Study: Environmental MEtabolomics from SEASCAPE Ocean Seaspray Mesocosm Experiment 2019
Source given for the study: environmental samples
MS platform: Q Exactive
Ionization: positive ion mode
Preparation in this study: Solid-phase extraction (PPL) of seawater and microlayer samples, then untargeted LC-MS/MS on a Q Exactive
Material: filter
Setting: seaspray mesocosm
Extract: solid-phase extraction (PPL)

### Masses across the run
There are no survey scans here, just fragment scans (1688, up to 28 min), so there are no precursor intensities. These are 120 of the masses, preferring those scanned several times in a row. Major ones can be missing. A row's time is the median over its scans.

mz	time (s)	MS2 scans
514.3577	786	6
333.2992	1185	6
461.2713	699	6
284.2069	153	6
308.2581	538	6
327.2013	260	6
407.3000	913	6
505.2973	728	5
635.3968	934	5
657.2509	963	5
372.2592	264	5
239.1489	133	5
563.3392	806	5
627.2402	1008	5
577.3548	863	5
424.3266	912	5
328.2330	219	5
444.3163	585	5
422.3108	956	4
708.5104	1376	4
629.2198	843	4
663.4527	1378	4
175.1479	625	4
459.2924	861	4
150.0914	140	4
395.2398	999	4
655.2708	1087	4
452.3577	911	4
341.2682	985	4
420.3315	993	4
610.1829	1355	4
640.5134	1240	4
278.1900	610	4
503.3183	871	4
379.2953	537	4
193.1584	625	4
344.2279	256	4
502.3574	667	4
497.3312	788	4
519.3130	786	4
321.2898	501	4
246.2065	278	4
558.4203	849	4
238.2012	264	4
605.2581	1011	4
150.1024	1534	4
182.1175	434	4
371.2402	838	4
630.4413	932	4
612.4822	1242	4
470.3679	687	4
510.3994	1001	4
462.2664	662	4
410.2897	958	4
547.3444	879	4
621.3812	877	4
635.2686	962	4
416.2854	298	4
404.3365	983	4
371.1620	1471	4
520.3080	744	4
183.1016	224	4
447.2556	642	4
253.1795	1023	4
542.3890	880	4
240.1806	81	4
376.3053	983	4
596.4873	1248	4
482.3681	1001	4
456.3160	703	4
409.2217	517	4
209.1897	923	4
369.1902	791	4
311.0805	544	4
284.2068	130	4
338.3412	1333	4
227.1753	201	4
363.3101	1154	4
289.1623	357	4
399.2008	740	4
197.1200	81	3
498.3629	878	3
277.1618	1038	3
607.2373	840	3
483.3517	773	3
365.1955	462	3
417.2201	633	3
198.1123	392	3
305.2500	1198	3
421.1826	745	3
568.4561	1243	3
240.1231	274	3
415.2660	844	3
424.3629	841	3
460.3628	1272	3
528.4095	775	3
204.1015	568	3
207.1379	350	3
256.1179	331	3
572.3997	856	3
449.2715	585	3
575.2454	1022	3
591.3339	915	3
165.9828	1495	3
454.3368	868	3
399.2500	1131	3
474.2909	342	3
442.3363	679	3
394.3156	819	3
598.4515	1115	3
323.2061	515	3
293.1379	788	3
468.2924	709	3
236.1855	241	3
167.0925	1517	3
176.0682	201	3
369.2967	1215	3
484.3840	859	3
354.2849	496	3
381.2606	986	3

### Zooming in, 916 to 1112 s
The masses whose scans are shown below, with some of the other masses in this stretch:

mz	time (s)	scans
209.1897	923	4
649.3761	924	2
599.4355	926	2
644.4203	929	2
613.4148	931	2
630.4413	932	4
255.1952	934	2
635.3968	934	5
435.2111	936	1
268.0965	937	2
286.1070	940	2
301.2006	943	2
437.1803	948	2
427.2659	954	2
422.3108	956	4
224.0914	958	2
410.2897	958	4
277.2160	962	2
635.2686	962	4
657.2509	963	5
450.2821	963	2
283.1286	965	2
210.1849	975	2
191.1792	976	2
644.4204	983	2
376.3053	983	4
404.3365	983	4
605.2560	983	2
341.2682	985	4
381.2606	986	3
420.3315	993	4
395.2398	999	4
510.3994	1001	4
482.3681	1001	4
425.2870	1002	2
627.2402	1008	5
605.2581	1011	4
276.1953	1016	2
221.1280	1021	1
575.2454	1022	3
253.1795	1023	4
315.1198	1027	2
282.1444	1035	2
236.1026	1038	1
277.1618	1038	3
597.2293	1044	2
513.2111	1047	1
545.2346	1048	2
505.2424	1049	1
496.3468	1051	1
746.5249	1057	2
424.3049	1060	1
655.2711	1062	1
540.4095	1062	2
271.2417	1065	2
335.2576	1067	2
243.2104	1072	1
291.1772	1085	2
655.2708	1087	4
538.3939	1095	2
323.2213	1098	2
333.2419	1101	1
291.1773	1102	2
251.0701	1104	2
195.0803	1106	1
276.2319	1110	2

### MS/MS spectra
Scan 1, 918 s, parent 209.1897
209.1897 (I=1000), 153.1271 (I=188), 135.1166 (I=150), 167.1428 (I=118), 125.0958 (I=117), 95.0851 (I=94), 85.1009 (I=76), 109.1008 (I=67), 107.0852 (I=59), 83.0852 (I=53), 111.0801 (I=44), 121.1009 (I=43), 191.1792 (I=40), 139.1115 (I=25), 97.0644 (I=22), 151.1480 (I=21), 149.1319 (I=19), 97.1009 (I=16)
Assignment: Composition C14H25O+; not identified further.
Peaks: 83.0852: C6H11+; 85.1009: C6H13+; 95.0851: C7H11+; 97.0644: C6H9O+; 97.1009: C7H13+; 107.0852: C8H11+; 109.1008: C8H13+; 111.0801: C7H11O+; 121.1009: C9H13+; 125.0958: C8H13O+; 135.1166: C10H15+; 139.1115: C9H15O+; 149.1319: C11H17+; 151.1480: C11H19+; 153.1271: C10H17O+; 167.1428: C11H19O+; 191.1792: C14H23+; 209.1897: precursor

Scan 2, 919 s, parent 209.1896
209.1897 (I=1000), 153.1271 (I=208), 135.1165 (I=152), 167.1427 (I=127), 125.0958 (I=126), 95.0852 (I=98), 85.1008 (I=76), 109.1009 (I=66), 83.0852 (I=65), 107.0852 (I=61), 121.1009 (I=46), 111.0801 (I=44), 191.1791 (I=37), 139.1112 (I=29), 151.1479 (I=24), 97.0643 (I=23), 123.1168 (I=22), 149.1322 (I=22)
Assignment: Composition C14H25O+; not identified further.
Peaks: 83.0852: C6H11+; 85.1008: C6H13+; 95.0852: C7H11+; 97.0643: C6H9O+; 107.0852: C8H11+; 109.1009: C8H13+; 111.0801: C7H11O+; 121.1009: C9H13+; 123.1168: C9H15+; 125.0958: C8H13O+; 135.1165: C10H15+; 139.1112: C9H15O+; 149.1322: C11H17+; 151.1479: C11H19+; 153.1271: C10H17O+; 167.1427: C11H19O+; 191.1791: C14H23+; 209.1897: precursor

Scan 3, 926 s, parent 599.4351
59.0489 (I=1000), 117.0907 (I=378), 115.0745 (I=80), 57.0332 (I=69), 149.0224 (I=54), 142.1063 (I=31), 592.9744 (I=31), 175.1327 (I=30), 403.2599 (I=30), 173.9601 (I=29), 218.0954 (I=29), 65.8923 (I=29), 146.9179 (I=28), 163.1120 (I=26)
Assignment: C30H62O11, seen as [M+H]+. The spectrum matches PPG (10), CC(O)COC(C)COC(C)COC(C)COC(C)COC(C)COC(C)COC(C)COC(C)COC(C)CO (MSI level 2).
Peaks: 57.0332: C3H5O+; 59.0489: C3H7O+; 115.0745: C6H11O2+; 117.0907: C6H13O2+; 175.1327: C9H19O3+

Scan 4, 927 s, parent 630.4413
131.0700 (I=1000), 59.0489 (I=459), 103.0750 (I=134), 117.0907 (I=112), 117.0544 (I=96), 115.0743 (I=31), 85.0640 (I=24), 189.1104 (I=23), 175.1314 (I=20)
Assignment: Likely formula C30H60O12 ([M+NH4]+, ion C30H64NO12+).
Peaks: 59.0489: C3H7O+; 103.0750: C5H11O2+; 117.0544: C5H9O3+; 117.0907: C6H13O2+; 131.0700: C6H11O3+
Chance of each structure for C30H60O12 [M+NH4]+: CC(O)COC(C)COC(C)COC(C)COC(C)COC(C)COC(C)COC(C)COC(C)COC(C)C(=O)O (in silico), p=11%; CC(O)COC(C)COC(C)COC(C)COC(C)COC(C)COC(C)COC(C)COC(C)COCCC(=O)O, p=4%; not listed, p=85%

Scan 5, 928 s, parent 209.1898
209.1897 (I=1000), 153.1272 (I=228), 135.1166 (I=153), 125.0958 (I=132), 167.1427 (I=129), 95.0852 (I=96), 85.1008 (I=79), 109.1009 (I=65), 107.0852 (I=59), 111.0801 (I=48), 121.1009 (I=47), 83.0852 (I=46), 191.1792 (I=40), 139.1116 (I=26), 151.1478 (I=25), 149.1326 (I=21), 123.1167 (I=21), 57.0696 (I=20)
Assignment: Composition C14H25O+; not identified further.
Peaks: 57.0696: C4H9+; 83.0852: C6H11+; 85.1008: C6H13+; 95.0852: C7H11+; 107.0852: C8H11+; 109.1009: C8H13+; 111.0801: C7H11O+; 121.1009: C9H13+; 123.1167: C9H15+; 125.0958: C8H13O+; 135.1166: C10H15+; 139.1116: C9H15O+; 149.1326: C11H17+; 151.1478: C11H19+; 153.1272: C10H17O+; 167.1427: C11H19O+; 191.1792: C14H23+; 209.1897: precursor

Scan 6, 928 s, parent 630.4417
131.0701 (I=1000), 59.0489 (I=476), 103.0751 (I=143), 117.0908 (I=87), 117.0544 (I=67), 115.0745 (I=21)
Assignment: Likely formula C30H60O12 ([M+NH4]+, ion C30H64NO12+).
Peaks: 59.0489: C3H7O+; 103.0751: C5H11O2+; 117.0544: C5H9O3+; 117.0908: C6H13O2+; 131.0701: C6H11O3+
Chance of each structure for C30H60O12 [M+NH4]+: CC(O)COC(C)COC(C)COC(C)COC(C)COC(C)COC(C)COC(C)COC(C)COC(C)C(=O)O (in silico), p=11%; CC(O)COC(C)COC(C)COC(C)COC(C)COC(C)COC(C)COC(C)COC(C)COCCC(=O)O, p=4%; not listed, p=85%

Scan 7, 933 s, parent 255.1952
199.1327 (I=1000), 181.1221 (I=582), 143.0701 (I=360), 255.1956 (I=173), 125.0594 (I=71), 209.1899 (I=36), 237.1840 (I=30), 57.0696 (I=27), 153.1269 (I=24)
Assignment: Composition C15H27O3+; not identified further.
Peaks: 125.0594: C7H9O2+; 143.0701: C7H11O3+; 181.1221: C11H17O2+; 199.1327: C11H19O3+; 255.1956: precursor

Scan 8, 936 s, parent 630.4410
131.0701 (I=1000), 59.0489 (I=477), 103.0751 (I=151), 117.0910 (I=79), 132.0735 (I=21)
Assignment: Likely formula C30H60O12 ([M+NH4]+, ion C30H64NO12+).
Peaks: 59.0489: C3H7O+; 103.0751: C5H11O2+; 117.0910: C6H13O2+; 131.0701: C6H11O3+
Chance of each structure for C30H60O12 [M+NH4]+: CC(O)COC(C)COC(C)COC(C)COC(C)COC(C)COC(C)COC(C)COC(C)COC(C)C(=O)O (in silico), p=11%; CC(O)COC(C)COC(C)COC(C)COC(C)COC(C)COC(C)COC(C)COC(C)COCCC(=O)O, p=4%; not listed, p=85%

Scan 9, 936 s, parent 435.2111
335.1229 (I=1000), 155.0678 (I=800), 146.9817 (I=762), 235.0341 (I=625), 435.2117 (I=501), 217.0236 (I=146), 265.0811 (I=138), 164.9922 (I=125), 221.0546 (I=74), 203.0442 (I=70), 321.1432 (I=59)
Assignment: Level 3: related to the [M+Na]+ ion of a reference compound, CCCCOCCOP(=O)(OCCOCCCC)OCCOCCC(C)O, with -H2 (-2.0157 Da). So [M+Na]+ of C18H37O8P. Likely change: two fewer hydrogens (one more ring or double bond).
Peaks: 146.9817: C2H5NaO4P+; 155.0678: C6H12NaO3+; 164.9922: C2H7NaO5P+; 203.0442: C6H13NaO4P+; 217.0236: C6H11NaO5P+; 221.0546: C6H15NaO5P+; 235.0341: C6H13NaO6P+; 321.1432: C12H27NaO6P+; 335.1229: C12H25NaO7P+; 435.2117: precursor

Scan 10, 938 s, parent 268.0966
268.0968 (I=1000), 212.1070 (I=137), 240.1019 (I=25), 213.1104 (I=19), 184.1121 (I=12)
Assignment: Composition C16H14NO3+; not identified further. Likely class: Coumarins and derivatives.
Peaks: 184.1121: C13H14N+; 212.1070: C14H14NO+; 240.1019: C15H14NO2+; 268.0968: precursor

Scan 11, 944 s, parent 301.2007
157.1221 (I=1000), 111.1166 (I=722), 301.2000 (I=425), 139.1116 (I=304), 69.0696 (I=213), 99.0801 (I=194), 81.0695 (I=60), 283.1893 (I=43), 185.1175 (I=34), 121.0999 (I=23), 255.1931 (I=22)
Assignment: Likely formula C16H28O5 ([M+H]+, ion C16H29O5+). Likely class: Fatty Acyls.
Peaks: 69.0696: C5H9+; 81.0695: C6H9+; 99.0801: C6H11O+; 111.1166: C8H15+; 139.1116: C9H15O+; 157.1221: C9H17O2+; 283.1893: C16H27O4+; 301.2000: precursor

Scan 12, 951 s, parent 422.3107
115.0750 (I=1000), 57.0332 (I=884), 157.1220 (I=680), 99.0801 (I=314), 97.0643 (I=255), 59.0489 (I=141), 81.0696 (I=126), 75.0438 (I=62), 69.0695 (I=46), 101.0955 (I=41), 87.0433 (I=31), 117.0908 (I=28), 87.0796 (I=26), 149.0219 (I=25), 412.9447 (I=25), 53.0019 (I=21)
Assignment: Likely formula C21H40O7 ([M+NH4]+, ion C21H44NO7+).
Peaks: 57.0332: C3H5O+; 59.0489: C3H7O+; 69.0695: C5H9+; 75.0438: C3H7O2+; 81.0696: C6H9+; 97.0643: C6H9O+; 99.0801: C6H11O+; 101.0955: C6H13O+; 115.0750: C6H11O2+; 157.1220: C9H17O2+

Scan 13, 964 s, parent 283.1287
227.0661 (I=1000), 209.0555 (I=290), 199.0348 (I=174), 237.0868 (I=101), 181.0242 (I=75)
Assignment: Likely formula C13H18N2O5 ([M+H]+, ion C13H19N2O5+).
Peaks: 181.0242: C7H5N2O4+; 199.0348: C7H7N2O5+; 209.0555: C9H9N2O4+; 227.0661: C9H11N2O5+; 237.0868: C11H13N2O4+
Chance of each structure for C13H18N2O5 [M+H]+: diethyl 2-amino-6-ethoxypyridine-3,5-dicarboxylate, CCOC(=O)c1cc(C(=O)OCC)c(OCC)nc1N, p=37%; not listed, p=63%

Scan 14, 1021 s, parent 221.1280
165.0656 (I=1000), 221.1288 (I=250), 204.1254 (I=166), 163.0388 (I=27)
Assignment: Composition C12H17N2O2+; not identified further.
Peaks: 165.0656: C8H9N2O2+; 204.1254: C12H16N2O+•; 221.1288: precursor
Chance of each structure for C12H16N2O2 [M+H]+: 2,2,4-trimethyl-6-nitro-3,4-dihydro-1H-quinoline, CC1CC(C)(C)Nc2ccc([N+](=O)[O-])cc21, p=13%; not listed, p=87%

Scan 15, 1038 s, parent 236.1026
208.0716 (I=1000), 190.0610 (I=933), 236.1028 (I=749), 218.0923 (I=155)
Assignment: Composition C11H14N3O3+; not identified further.
Peaks: 190.0610: C9H8N3O2+; 208.0716: C9H10N3O3+; 218.0923: C11H12N3O2+; 236.1028: precursor

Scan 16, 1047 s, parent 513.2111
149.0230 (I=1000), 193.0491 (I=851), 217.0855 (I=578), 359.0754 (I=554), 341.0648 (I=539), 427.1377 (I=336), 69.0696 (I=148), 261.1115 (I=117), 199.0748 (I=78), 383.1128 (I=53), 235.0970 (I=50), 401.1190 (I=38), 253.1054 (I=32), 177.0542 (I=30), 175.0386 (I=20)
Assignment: Best ion formula, uncertain: C28H33O9+.
Peaks: 69.0696: C5H9+; 149.0230: C8H5O3+; 193.0491: C10H9O4+; 199.0748: C13H11O2+; 217.0855: C13H13O3+; 235.0970: C13H15O4+; 261.1115: C15H17O4+; 341.0648: C18H13O7+; 359.0754: C18H15O8+; 383.1128: C21H19O7+; 427.1377: C23H23O8+

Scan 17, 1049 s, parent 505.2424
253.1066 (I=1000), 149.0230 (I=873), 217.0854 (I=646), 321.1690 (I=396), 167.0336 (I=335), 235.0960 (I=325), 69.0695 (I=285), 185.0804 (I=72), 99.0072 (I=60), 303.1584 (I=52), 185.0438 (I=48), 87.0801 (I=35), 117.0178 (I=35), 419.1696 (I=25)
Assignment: Best ion formula, uncertain: C27H37O9+.
Peaks: 69.0695: C5H9+; 99.0072: C4H3O3+; 149.0230: C8H5O3+; 167.0336: C8H7O4+; 185.0438: C8H9O5+; 185.0804: C9H13O4+; 217.0854: C13H13O3+; 235.0960: C13H15O4+; 253.1066: C13H17O5+; 303.1584: C18H23O4+; 321.1690: C18H25O5+

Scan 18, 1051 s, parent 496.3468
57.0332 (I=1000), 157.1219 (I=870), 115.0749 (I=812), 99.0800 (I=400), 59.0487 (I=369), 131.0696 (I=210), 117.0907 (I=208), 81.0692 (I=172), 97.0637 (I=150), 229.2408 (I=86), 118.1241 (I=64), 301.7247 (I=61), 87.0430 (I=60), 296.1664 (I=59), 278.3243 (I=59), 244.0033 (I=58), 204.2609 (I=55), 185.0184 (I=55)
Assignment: Likely formula C24H46O9 ([M+NH4]+, ion C24H50NO9+).
Peaks: 57.0332: C3H5O+; 59.0487: C3H7O+; 81.0692: C6H9+; 87.0430: C4H7O2+; 97.0637: C6H9O+; 99.0800: C6H11O+; 115.0749: C6H11O2+; 117.0907: C6H13O2+; 131.0696: C6H11O3+; 157.1219: C9H17O2+

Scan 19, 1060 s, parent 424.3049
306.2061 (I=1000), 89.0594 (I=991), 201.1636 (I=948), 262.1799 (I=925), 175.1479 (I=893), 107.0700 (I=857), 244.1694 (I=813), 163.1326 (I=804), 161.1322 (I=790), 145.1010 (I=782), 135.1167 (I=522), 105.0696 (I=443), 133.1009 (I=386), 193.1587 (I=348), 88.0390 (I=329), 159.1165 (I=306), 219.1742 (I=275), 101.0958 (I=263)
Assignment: Composition C24H42NO5+; not identified further.
Peaks: 88.0390: C3H6NO2+; 101.0958: C6H13O+; 105.0696: C8H9+; 107.0700: C4H11O3+; 133.1009: C10H13+; 135.1167: C10H15+; 145.1010: C11H13+; 159.1165: C12H15+; 161.1322: C12H17+; 163.1326: C8H19O3+; 175.1479: C13H19+; 193.1587: C13H21O+; 201.1636: C15H21+; 219.1742: C15H23O+; 262.1799: C16H24NO2+; 306.2061: C18H28NO3+

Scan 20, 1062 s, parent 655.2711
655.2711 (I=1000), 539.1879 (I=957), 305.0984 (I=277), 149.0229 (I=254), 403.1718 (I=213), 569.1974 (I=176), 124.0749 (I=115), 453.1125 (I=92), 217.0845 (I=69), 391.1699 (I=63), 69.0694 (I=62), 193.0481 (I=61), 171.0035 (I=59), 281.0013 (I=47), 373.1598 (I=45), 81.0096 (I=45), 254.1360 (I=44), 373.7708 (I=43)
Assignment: Likely formula C33H44O12 ([M+Na]+, ion C33H44NaO12+).
Peaks: 69.0694: C5H9+; 149.0229: C8H5O3+; 305.0984: C14H18NaO6+; 403.1718: C20H28NaO7+; 539.1879: C27H32NaO10+; 569.1974: C28H34NaO11+; 655.2711: precursor

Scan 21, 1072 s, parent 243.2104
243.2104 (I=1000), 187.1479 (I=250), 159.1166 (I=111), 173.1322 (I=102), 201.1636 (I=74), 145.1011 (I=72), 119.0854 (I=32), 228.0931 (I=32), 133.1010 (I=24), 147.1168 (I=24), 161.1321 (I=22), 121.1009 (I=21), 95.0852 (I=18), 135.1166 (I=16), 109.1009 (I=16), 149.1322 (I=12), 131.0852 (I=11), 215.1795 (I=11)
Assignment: Composition C18H27+; not identified further.
Peaks: 95.0852: C7H11+; 109.1009: C8H13+; 119.0854: C9H11+; 121.1009: C9H13+; 131.0852: C10H11+; 133.1010: C10H13+; 135.1166: C10H15+; 145.1011: C11H13+; 147.1168: C11H15+; 149.1322: C11H17+; 159.1166: C12H15+; 161.1321: C12H17+; 173.1322: C13H17+; 187.1479: C14H19+; 201.1636: C15H21+; 215.1795: C16H23+; 243.2104: precursor
Chance of each structure: CC(=CCO)C1=CC2=C(CCCC1)CCCC2(C)C as [M+H-H2O]+, p=6%; CC1=CCC2(O)C(C)(C)C3CC1C2(C)CC3=C(C)C as [M+H-H2O]+, p=4%; C=C1C=C2CCC3CCCC2(C3C)C2C1C2(C)C as [M+H]+, p=3%; not listed, p=87%

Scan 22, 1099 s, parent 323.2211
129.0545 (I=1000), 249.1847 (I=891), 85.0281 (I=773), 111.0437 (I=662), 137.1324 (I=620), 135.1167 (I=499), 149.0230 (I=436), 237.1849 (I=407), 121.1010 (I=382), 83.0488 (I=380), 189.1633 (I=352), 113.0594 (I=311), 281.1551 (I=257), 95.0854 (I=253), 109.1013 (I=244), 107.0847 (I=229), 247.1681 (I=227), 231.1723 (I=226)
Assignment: Best ion formula, uncertain: C19H31O4+.
Peaks: 83.0488: C5H7O+; 85.0281: C4H5O2+; 95.0854: C7H11+; 107.0847: C8H11+; 109.1013: C8H13+; 111.0437: C6H7O2+; 113.0594: C6H9O2+; 121.1010: C9H13+; 129.0545: C6H9O3+; 135.1167: C10H15+; 137.1324: C10H17+; 149.0230: C8H5O3+; 189.1633: C14H21+; 237.1849: C15H25O2+; 247.1681: C16H23O2+; 249.1847: C16H25O2+

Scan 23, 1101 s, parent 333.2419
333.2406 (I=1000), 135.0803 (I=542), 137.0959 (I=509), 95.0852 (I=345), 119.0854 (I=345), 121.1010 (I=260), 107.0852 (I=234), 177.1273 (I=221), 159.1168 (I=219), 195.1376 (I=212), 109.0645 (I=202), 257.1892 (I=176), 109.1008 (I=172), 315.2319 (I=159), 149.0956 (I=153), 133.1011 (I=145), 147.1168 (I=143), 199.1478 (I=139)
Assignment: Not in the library, but it fragments like medrysone (CC(=O)C1CCC2C3CC(C)=C4CC(=O)CCC4(C)C3C(O)CC12C) offset by -12.0000 = -C. That gives C21H32O3 ([M+H]+). The formula is firmer than the structure.
Peaks: 95.0852: C7H11+; 107.0852: C8H11+; 109.0645: C7H9O+; 109.1008: C8H13+; 119.0854: C9H11+; 121.1010: C9H13+; 133.1011: C10H13+; 135.0803: C9H11O+; 137.0959: C9H13O+; 147.1168: C11H15+; 149.0956: C10H13O+; 159.1168: C12H15+; 177.1273: C12H17O+; 199.1478: C15H19+; 257.1892: C18H25O+; 315.2319: C21H31O2+; 333.2406: precursor

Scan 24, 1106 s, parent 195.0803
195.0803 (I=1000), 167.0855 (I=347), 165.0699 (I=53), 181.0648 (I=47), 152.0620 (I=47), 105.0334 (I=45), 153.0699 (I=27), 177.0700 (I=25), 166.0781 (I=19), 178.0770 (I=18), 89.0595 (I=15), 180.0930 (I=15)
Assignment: Composition C14H11O+; not identified further.
Peaks: 105.0334: C7H5O+; 152.0620: C12H8+•; 153.0699: C12H9+; 165.0699: C13H9+; 167.0855: C13H11+; 177.0700: C14H9+; 181.0648: C13H9O+; 195.0803: precursor

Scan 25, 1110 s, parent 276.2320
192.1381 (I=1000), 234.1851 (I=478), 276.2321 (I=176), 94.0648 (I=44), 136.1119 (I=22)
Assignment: Likely formula C18H29NO ([M+H]+, ion C18H30NO+).
Peaks: 94.0648: C6H8N+; 192.1381: C12H18NO+; 234.1851: C15H24NO+; 276.2321: precursor
Chance of each structure for C18H29NO [M+H]+: N-[2,6-di(propan-2-yl)phenyl]hexanamide, CCCCCC(=O)Nc1c(C(C)C)cccc1C(C)C, p=43%; N-(4-propan-2-ylphenyl)nonanamide, CCCCCCCCC(=O)Nc1ccc(C(C)C)cc1, p=7%; not listed, p=50%

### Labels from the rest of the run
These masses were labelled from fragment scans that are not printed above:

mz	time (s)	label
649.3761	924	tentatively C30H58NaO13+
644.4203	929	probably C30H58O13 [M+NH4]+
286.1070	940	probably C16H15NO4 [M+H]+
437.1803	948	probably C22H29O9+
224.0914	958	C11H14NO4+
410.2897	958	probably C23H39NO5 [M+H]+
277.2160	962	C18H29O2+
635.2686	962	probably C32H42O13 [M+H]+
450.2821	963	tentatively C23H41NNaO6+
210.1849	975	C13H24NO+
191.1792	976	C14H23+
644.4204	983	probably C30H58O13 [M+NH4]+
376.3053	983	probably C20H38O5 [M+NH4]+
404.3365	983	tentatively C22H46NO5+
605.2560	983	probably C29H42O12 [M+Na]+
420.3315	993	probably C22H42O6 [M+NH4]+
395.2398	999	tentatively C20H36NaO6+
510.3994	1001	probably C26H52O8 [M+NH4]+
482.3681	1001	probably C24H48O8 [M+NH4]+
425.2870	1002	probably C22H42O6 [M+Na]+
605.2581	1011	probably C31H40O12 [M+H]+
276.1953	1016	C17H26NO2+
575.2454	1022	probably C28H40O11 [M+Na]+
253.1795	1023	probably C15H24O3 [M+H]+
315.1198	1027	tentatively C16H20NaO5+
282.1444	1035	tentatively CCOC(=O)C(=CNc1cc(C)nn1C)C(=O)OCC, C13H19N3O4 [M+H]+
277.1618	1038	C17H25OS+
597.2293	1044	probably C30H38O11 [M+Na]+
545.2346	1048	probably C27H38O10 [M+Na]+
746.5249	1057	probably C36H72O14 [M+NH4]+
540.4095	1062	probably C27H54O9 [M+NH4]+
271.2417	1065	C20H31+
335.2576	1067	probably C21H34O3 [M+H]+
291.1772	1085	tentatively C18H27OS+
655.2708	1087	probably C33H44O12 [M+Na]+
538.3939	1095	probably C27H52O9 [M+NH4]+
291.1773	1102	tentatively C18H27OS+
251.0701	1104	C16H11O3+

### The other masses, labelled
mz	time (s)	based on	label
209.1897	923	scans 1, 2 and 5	C14H25O+
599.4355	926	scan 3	putatively PPG (10), C30H62O11 [M+H]+, usually a lab contaminant
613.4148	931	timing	probably [M+H]+ of the molecule that gives 630.4413 (C30H60O12)
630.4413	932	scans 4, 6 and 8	probably C30H60O12 [M+NH4]+
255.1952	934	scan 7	C15H27O3+
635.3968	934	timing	probably [M+Na]+ of the molecule that gives 630.4413 (C30H60O12)
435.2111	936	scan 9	probably C18H37O8P [M+Na]+
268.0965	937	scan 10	C16H14NO3+
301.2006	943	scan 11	probably C16H28O5 [M+H]+
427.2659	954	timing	probably [M+Na]+ of the molecule that gives 422.3108 (C21H40O7)
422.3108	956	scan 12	probably C21H40O7 [M+NH4]+
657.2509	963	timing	probably [M+Na]+ of the molecule that gives 635.2686 (C32H42O13)
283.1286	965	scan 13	probably C13H18N2O5 [M+H]+
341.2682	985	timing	probably [M+H-H2O]+ of the molecule that gives 376.3053 (C20H38O5)
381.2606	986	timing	probably [M+Na]+ of the molecule that gives 376.3053 (C20H38O5)
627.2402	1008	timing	probably [M+Na]+ of the molecule that gives 605.2581 (C31H40O12)
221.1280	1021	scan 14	C12H17N2O2+
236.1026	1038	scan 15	C11H14N3O3+
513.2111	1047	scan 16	tentatively C28H33O9+
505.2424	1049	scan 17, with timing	probably [M+H-H2O]+ of the molecule that gives 545.2346 (C27H38O10)
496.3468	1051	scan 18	probably C24H46O9 [M+NH4]+
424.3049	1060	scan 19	C24H42NO5+
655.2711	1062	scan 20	probably C33H44O12 [M+Na]+
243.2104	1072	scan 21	C18H27+
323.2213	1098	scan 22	tentatively C19H31O4+
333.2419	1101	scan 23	probably C21H32O3 [M+H]+
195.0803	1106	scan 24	C14H11O+
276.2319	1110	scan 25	probably C18H29NO [M+H]+

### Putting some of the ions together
- At 932 s, 3 masses probably come from one molecule, C30H60O12: 630.4413 [M+NH4]+, 613.4148 [M+H]+ and 635.3968 [M+Na]+.
- At 956 s, 2 masses probably come from one molecule, C21H40O7: 422.3108 [M+NH4]+ and 427.2659 [M+Na]+.
- At 962 s, 2 masses probably come from one molecule, C32H42O13: 635.2686 [M+H]+ and 657.2509 [M+Na]+.
- At 983 s, 3 masses probably come from one molecule, C20H38O5: 376.3053 [M+NH4]+, 381.2606 [M+Na]+ and 341.2682 [M+H-H2O]+.
- At 1011 s, 2 masses probably come from one molecule, C31H40O12: 605.2581 [M+H]+ and 627.2402 [M+Na]+.
- At 1048 s, 2 masses probably come from one molecule, C27H38O10: 545.2346 [M+Na]+ and 505.2424 [M+H-H2O]+.